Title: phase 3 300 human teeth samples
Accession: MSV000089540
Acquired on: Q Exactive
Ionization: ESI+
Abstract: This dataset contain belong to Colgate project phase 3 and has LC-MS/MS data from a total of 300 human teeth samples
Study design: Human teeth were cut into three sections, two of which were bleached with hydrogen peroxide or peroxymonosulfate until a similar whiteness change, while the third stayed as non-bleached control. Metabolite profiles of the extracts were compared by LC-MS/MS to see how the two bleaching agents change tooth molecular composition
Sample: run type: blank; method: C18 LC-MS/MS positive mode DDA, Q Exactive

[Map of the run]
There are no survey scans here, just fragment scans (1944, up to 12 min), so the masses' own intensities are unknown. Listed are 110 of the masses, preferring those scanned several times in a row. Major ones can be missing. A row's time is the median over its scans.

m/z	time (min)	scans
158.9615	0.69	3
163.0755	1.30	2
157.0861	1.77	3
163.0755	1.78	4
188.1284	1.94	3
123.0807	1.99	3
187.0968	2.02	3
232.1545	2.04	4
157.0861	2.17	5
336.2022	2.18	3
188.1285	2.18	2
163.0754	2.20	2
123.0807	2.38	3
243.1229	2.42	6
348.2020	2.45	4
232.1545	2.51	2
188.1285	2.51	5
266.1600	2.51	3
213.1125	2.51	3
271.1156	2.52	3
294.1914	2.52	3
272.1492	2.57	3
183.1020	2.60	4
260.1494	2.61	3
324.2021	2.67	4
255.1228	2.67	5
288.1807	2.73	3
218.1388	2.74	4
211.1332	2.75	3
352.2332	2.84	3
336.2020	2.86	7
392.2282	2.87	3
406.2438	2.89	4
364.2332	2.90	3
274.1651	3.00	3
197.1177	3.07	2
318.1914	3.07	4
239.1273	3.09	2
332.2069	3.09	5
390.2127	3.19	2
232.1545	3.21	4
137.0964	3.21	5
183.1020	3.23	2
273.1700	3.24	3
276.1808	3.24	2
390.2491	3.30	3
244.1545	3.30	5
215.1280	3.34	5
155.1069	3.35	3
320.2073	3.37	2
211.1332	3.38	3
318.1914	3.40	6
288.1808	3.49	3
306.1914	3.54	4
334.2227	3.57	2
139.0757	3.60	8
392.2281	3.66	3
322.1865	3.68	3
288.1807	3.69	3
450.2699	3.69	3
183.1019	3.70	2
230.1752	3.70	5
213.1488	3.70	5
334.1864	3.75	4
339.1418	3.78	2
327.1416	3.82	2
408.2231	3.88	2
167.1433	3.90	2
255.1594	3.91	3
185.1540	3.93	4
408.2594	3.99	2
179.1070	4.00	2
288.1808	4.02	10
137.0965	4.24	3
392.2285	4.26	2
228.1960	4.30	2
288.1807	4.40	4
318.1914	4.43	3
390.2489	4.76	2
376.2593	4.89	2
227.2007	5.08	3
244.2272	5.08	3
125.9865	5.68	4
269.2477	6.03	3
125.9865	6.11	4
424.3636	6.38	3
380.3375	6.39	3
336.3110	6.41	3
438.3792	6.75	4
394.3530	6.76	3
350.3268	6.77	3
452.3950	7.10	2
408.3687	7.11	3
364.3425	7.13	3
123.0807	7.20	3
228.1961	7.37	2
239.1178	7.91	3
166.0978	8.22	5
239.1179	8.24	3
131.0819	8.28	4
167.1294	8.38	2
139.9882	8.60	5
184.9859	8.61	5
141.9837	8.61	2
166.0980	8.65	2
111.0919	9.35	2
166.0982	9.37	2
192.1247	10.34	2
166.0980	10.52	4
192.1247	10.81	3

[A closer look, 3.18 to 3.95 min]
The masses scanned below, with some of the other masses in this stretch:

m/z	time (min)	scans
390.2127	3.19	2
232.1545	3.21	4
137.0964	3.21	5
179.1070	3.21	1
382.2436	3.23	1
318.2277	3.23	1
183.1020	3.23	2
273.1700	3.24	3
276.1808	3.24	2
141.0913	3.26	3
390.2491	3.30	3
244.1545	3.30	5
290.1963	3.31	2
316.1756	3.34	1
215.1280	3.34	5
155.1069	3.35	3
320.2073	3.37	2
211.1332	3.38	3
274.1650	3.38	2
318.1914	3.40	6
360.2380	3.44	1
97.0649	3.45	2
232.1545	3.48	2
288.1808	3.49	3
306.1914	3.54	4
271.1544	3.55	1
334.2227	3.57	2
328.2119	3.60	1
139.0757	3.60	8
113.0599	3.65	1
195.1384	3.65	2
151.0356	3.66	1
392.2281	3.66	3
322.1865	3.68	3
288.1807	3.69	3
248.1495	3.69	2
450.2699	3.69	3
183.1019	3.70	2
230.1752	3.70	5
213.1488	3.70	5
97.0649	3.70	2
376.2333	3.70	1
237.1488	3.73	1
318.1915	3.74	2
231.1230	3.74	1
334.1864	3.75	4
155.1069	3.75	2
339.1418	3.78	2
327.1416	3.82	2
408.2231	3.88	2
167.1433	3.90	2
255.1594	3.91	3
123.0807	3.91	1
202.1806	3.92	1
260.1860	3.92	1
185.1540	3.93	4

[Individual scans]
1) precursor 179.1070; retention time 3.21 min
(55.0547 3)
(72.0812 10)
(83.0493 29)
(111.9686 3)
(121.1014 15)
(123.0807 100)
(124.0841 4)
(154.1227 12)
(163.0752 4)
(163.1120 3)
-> C11H15O2+; most likely C11H14O2 as [M+H]+. No structure assigned.

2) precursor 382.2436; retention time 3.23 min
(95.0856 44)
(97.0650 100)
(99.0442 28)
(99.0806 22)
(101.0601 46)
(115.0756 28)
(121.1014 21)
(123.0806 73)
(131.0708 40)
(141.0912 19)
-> C17H36NO8+; most likely C17H32O8 as [M+NH4]+. No structure assigned.

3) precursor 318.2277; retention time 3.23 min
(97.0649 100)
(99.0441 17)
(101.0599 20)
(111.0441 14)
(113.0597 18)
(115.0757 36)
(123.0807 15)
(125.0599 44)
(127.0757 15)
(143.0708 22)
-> C16H32NO5+; most likely C16H28O5 as [M+NH4]+. No structure assigned.

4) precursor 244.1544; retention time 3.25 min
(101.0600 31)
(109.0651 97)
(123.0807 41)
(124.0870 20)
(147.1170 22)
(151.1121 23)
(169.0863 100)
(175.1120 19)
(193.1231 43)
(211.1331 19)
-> C12H22NO4+; most likely C12H18O4 as [M+NH4]+. No structure assigned.

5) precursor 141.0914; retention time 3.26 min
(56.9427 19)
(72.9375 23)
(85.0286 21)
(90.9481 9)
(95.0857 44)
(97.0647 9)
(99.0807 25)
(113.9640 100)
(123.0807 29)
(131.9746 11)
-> Mass differences fit C2H2O to 99.0807, CH2O2 to 95.0857, C4H8 to 85.0286. C8H13O2+; most likely C8H12O2 as [M+H]+. No structure assigned. Some main peaks are unassigned, so the spectrum may be mixed.

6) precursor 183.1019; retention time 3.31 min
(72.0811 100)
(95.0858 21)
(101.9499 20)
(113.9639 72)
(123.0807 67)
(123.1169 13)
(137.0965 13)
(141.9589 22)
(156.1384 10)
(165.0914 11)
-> Mass differences fit H2O to 165.0914, CH2O2 to 137.0965. C10H15O3+; most likely C10H14O3 as [M+H]+. No structure assigned. Some main peaks are unassigned, so the spectrum may be mixed.

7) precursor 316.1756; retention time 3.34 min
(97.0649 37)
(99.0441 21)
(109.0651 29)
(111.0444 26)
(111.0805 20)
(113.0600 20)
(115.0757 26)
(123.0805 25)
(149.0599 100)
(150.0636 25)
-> Tentatively 2-[2-[2-(2-hydroxyethoxy)ethoxy]ethoxy]ethyl benzoate, O=C(OCCOCCOCCOCCO)c1ccccc1 (C15H22O6, [M+NH4]+).
Structure candidates for C15H22O6 [M+NH4]+, most likely first:
2-[2-[2-(2-hydroxyethoxy)ethoxy]ethoxy]ethyl benzoate, O=C(OCCOCCOCCOCCO)c1ccccc1 (64%)
none of these (36%)

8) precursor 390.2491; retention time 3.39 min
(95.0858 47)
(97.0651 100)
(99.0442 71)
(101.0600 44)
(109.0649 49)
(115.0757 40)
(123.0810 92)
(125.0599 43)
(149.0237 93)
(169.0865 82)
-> Tentative composition C19H36NO7+.

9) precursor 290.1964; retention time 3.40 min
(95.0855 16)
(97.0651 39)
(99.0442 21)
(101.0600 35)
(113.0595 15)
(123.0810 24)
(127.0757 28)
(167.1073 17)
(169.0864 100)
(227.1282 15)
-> C14H28NO5+; most likely C14H24O5 as [M+NH4]+. No structure assigned.

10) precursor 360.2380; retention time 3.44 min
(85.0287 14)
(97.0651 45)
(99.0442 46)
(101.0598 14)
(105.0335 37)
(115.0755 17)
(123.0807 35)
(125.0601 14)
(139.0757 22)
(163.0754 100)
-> By mass alone: 115.0755 C6H11O2+, 101.0598 C5H9O2+, 99.0442 C5H7O2+, 97.0651 C6H9O+, 85.0287 C4H5O2+. Formula candidates: C18H34NO6+, score 0.84.

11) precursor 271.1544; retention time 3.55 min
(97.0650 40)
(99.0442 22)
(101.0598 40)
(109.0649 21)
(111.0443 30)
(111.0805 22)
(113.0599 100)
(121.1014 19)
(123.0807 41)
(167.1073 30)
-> Tentative composition C14H23O5+.

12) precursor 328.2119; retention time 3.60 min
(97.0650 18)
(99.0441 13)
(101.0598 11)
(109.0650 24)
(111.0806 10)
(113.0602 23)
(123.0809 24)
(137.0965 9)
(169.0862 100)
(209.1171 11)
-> C17H30NO5+; most likely C17H26O5 as [M+NH4]+. No structure assigned.

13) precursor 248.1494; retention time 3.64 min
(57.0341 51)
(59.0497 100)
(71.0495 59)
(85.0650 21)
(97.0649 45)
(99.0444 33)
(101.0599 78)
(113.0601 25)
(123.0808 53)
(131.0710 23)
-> C11H22NO5+; most likely C11H18O5 as [M+NH4]+. No structure assigned.

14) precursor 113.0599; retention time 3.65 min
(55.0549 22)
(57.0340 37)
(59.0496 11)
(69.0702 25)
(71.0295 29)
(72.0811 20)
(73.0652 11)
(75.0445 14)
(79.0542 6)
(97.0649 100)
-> Mass differences fit CO2 to 69.0702. Composition C6H9O2+; not identified further.

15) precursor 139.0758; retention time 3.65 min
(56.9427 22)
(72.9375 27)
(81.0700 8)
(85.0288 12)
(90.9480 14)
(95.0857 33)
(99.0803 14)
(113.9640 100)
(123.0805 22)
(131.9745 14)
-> Mass differences fit CO2 to 95.0857. Composition C8H11O2+; not identified further. A better scan would help confirm this. Some main peaks are unassigned, so the spectrum may be mixed.

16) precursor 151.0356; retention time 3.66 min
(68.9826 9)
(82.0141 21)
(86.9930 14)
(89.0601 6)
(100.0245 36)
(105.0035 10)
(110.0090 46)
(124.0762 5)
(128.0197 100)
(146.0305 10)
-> Likely magnesium adduct ion: MgC5H7N2O2+.

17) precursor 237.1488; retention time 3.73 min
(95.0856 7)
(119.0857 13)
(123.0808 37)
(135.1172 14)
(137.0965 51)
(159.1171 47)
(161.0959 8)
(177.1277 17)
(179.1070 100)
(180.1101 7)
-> Mass differences fit C2H4O2 to 177.1277. C14H21O3+; most likely C14H20O3 as [M+H]+. No structure assigned.
Structure candidates for C14H20O3 [M+H]+, most likely first:
CC(=O)C=C(C)C12OOC(C=C1C)CC2(C)C (47%)
CC(=O)C=C(C)C12OC1(C)C1OC1CC2(C)C (12%)
4-[5-(4-oxopentan-2-yl)furan-2-yl]pentan-2-one, CC(=O)CC(C)c1ccc(C(C)CC(C)=O)o1 (10%)
none of these (31%)

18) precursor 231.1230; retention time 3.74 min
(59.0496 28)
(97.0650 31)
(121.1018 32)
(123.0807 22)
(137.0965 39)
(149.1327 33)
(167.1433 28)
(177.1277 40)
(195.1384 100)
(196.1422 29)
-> Appears at about the same time as scan 13, and the two masses fit one molecule, C11H18O5, as [M+NH4]+ there and [M+H]+ here. The ion is then C11H19O5+.

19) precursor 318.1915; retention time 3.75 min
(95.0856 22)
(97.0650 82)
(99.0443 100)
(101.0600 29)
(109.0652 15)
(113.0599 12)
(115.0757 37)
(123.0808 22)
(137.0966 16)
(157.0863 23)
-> C15H28NO6+; most likely C15H24O6 as [M+NH4]+. No structure assigned.
Structure candidates for C15H24O6 [M+NH4]+, most likely first:
CC=COC1C(C2COC(C)(C)O2)OC2OC(C)(C)OC21 (11%)
none of these (89%)

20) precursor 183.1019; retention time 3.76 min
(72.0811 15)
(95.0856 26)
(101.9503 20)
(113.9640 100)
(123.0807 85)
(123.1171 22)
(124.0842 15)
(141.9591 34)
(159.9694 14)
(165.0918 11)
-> Mass differences fit H2O to 165.0918. C10H15O3+; most likely C10H14O3 as [M+H]+. No structure assigned. Some main peaks are unassigned, so the spectrum may be mixed.

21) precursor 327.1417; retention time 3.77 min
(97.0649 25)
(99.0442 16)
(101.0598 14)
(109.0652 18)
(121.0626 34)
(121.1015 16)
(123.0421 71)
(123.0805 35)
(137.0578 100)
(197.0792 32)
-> C14H24NaO7+; most likely C14H24O7 as [M+Na]+. No structure assigned.

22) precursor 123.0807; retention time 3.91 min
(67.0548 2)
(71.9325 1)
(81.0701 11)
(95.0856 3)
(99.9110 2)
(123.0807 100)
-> Mass differences fit CO to 95.0856, C2H2O to 81.0701. C8H11O+; most likely C8H10O as [M+H]+. No structure assigned.
Structure candidates for C8H10O [M+H]+, most likely first:
1-methylbicyclo[2.2.1]hept-5-en-2-one, CC12C=CC(CC1=O)C2 (9%)
1-methylbicyclo[3.2.0]hept-2-en-6-one, CC12C=CCC1C(=O)C2 (6%)
4-methylbicyclo[3.2.0]hept-3-en-6-one, CC1=CCC2CC(=O)C12 (5%)
none of these (80%)

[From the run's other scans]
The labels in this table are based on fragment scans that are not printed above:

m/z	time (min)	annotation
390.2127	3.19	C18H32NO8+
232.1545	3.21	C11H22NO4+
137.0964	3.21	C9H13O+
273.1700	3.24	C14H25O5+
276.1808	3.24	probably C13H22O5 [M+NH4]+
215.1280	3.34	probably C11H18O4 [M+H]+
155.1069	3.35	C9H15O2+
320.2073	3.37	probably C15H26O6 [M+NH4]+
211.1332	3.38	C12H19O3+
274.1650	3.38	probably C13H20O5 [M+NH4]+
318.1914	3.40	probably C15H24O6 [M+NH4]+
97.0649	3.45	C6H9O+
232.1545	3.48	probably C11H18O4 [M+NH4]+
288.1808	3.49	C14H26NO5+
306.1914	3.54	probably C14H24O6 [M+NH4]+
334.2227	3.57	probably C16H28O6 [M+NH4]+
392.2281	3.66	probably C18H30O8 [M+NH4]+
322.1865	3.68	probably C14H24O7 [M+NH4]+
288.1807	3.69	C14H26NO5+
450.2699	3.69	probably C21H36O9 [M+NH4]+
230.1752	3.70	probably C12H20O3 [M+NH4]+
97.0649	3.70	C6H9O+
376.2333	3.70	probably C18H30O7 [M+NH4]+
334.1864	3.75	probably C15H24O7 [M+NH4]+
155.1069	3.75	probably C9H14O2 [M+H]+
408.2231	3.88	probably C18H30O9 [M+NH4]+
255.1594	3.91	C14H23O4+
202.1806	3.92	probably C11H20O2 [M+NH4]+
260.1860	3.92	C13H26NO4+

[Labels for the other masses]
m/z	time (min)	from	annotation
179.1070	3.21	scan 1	probably C11H14O2 [M+H]+
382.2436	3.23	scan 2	probably C17H32O8 [M+NH4]+
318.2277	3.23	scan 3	probably C16H28O5 [M+NH4]+
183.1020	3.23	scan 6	probably C10H14O3 [M+H]+ (the spectrum may be mixed)
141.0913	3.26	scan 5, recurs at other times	probably C8H12O2 [M+H]+ (the spectrum may be mixed) (perhaps background, or a peak's tail)
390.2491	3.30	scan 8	tentatively C19H36NO7+
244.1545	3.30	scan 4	probably C12H18O4 [M+NH4]+
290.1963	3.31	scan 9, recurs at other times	probably C14H24O5 [M+NH4]+ (perhaps background, or a peak's tail)
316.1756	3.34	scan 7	tentatively 2-[2-[2-(2-hydroxyethoxy)ethoxy]ethoxy]ethyl benzoate, C15H22O6 [M+NH4]+, usually a lab contaminant
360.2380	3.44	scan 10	unknown
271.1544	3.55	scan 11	tentatively C14H23O5+
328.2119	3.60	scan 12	probably C17H26O5 [M+NH4]+
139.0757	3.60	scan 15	probably C8H11O2+ (the spectrum may be mixed)
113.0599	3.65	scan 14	probably C6H9O2+
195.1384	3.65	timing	probably [M+H-H2O]+ of the molecule that gives 230.1752 (C12H20O3)
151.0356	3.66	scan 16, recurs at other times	probably a magnesium adduct ion (perhaps background, or a peak's tail)
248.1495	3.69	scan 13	probably C11H18O5 [M+NH4]+
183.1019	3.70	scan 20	probably C10H14O3 [M+H]+ (the spectrum may be mixed)
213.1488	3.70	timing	probably [M+H]+ of the molecule that gives 230.1752 (C12H20O3)
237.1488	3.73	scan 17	probably C14H20O3 [M+H]+
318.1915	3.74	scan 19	probably C15H24O6 [M+NH4]+
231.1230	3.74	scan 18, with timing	probably [M+H]+ of the molecule that gives 248.1495 (C11H18O5)
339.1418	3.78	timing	probably [M+Na]+ of the molecule that gives 334.1864 (C15H24O7)
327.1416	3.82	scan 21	probably C14H24O7 [M+Na]+
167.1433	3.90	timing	probably [M+H-H2O]+ of the molecule that gives 202.1806 (C11H20O2)
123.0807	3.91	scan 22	probably C8H10O [M+H]+
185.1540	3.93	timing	probably [M+H]+ of the molecule that gives 202.1806 (C11H20O2)

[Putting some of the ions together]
- At 3.69 min, 2 masses probably come from one molecule, C11H18O5: 248.1495 [M+NH4]+ and 231.1230 [M+H]+.
- At 3.70 min, 3 masses probably come from one molecule, C12H20O3: 230.1752 [M+NH4]+, 213.1488 [M+H]+ and 195.1384 [M+H-H2O]+.
- At 3.75 min, 2 masses probably come from one molecule, C15H24O7: 334.1864 [M+NH4]+ and 339.1418 [M+Na]+.
- At 3.92 min, 3 masses probably come from one molecule, C11H20O2: 202.1806 [M+NH4]+, 185.1540 [M+H]+ and 167.1433 [M+H-H2O]+.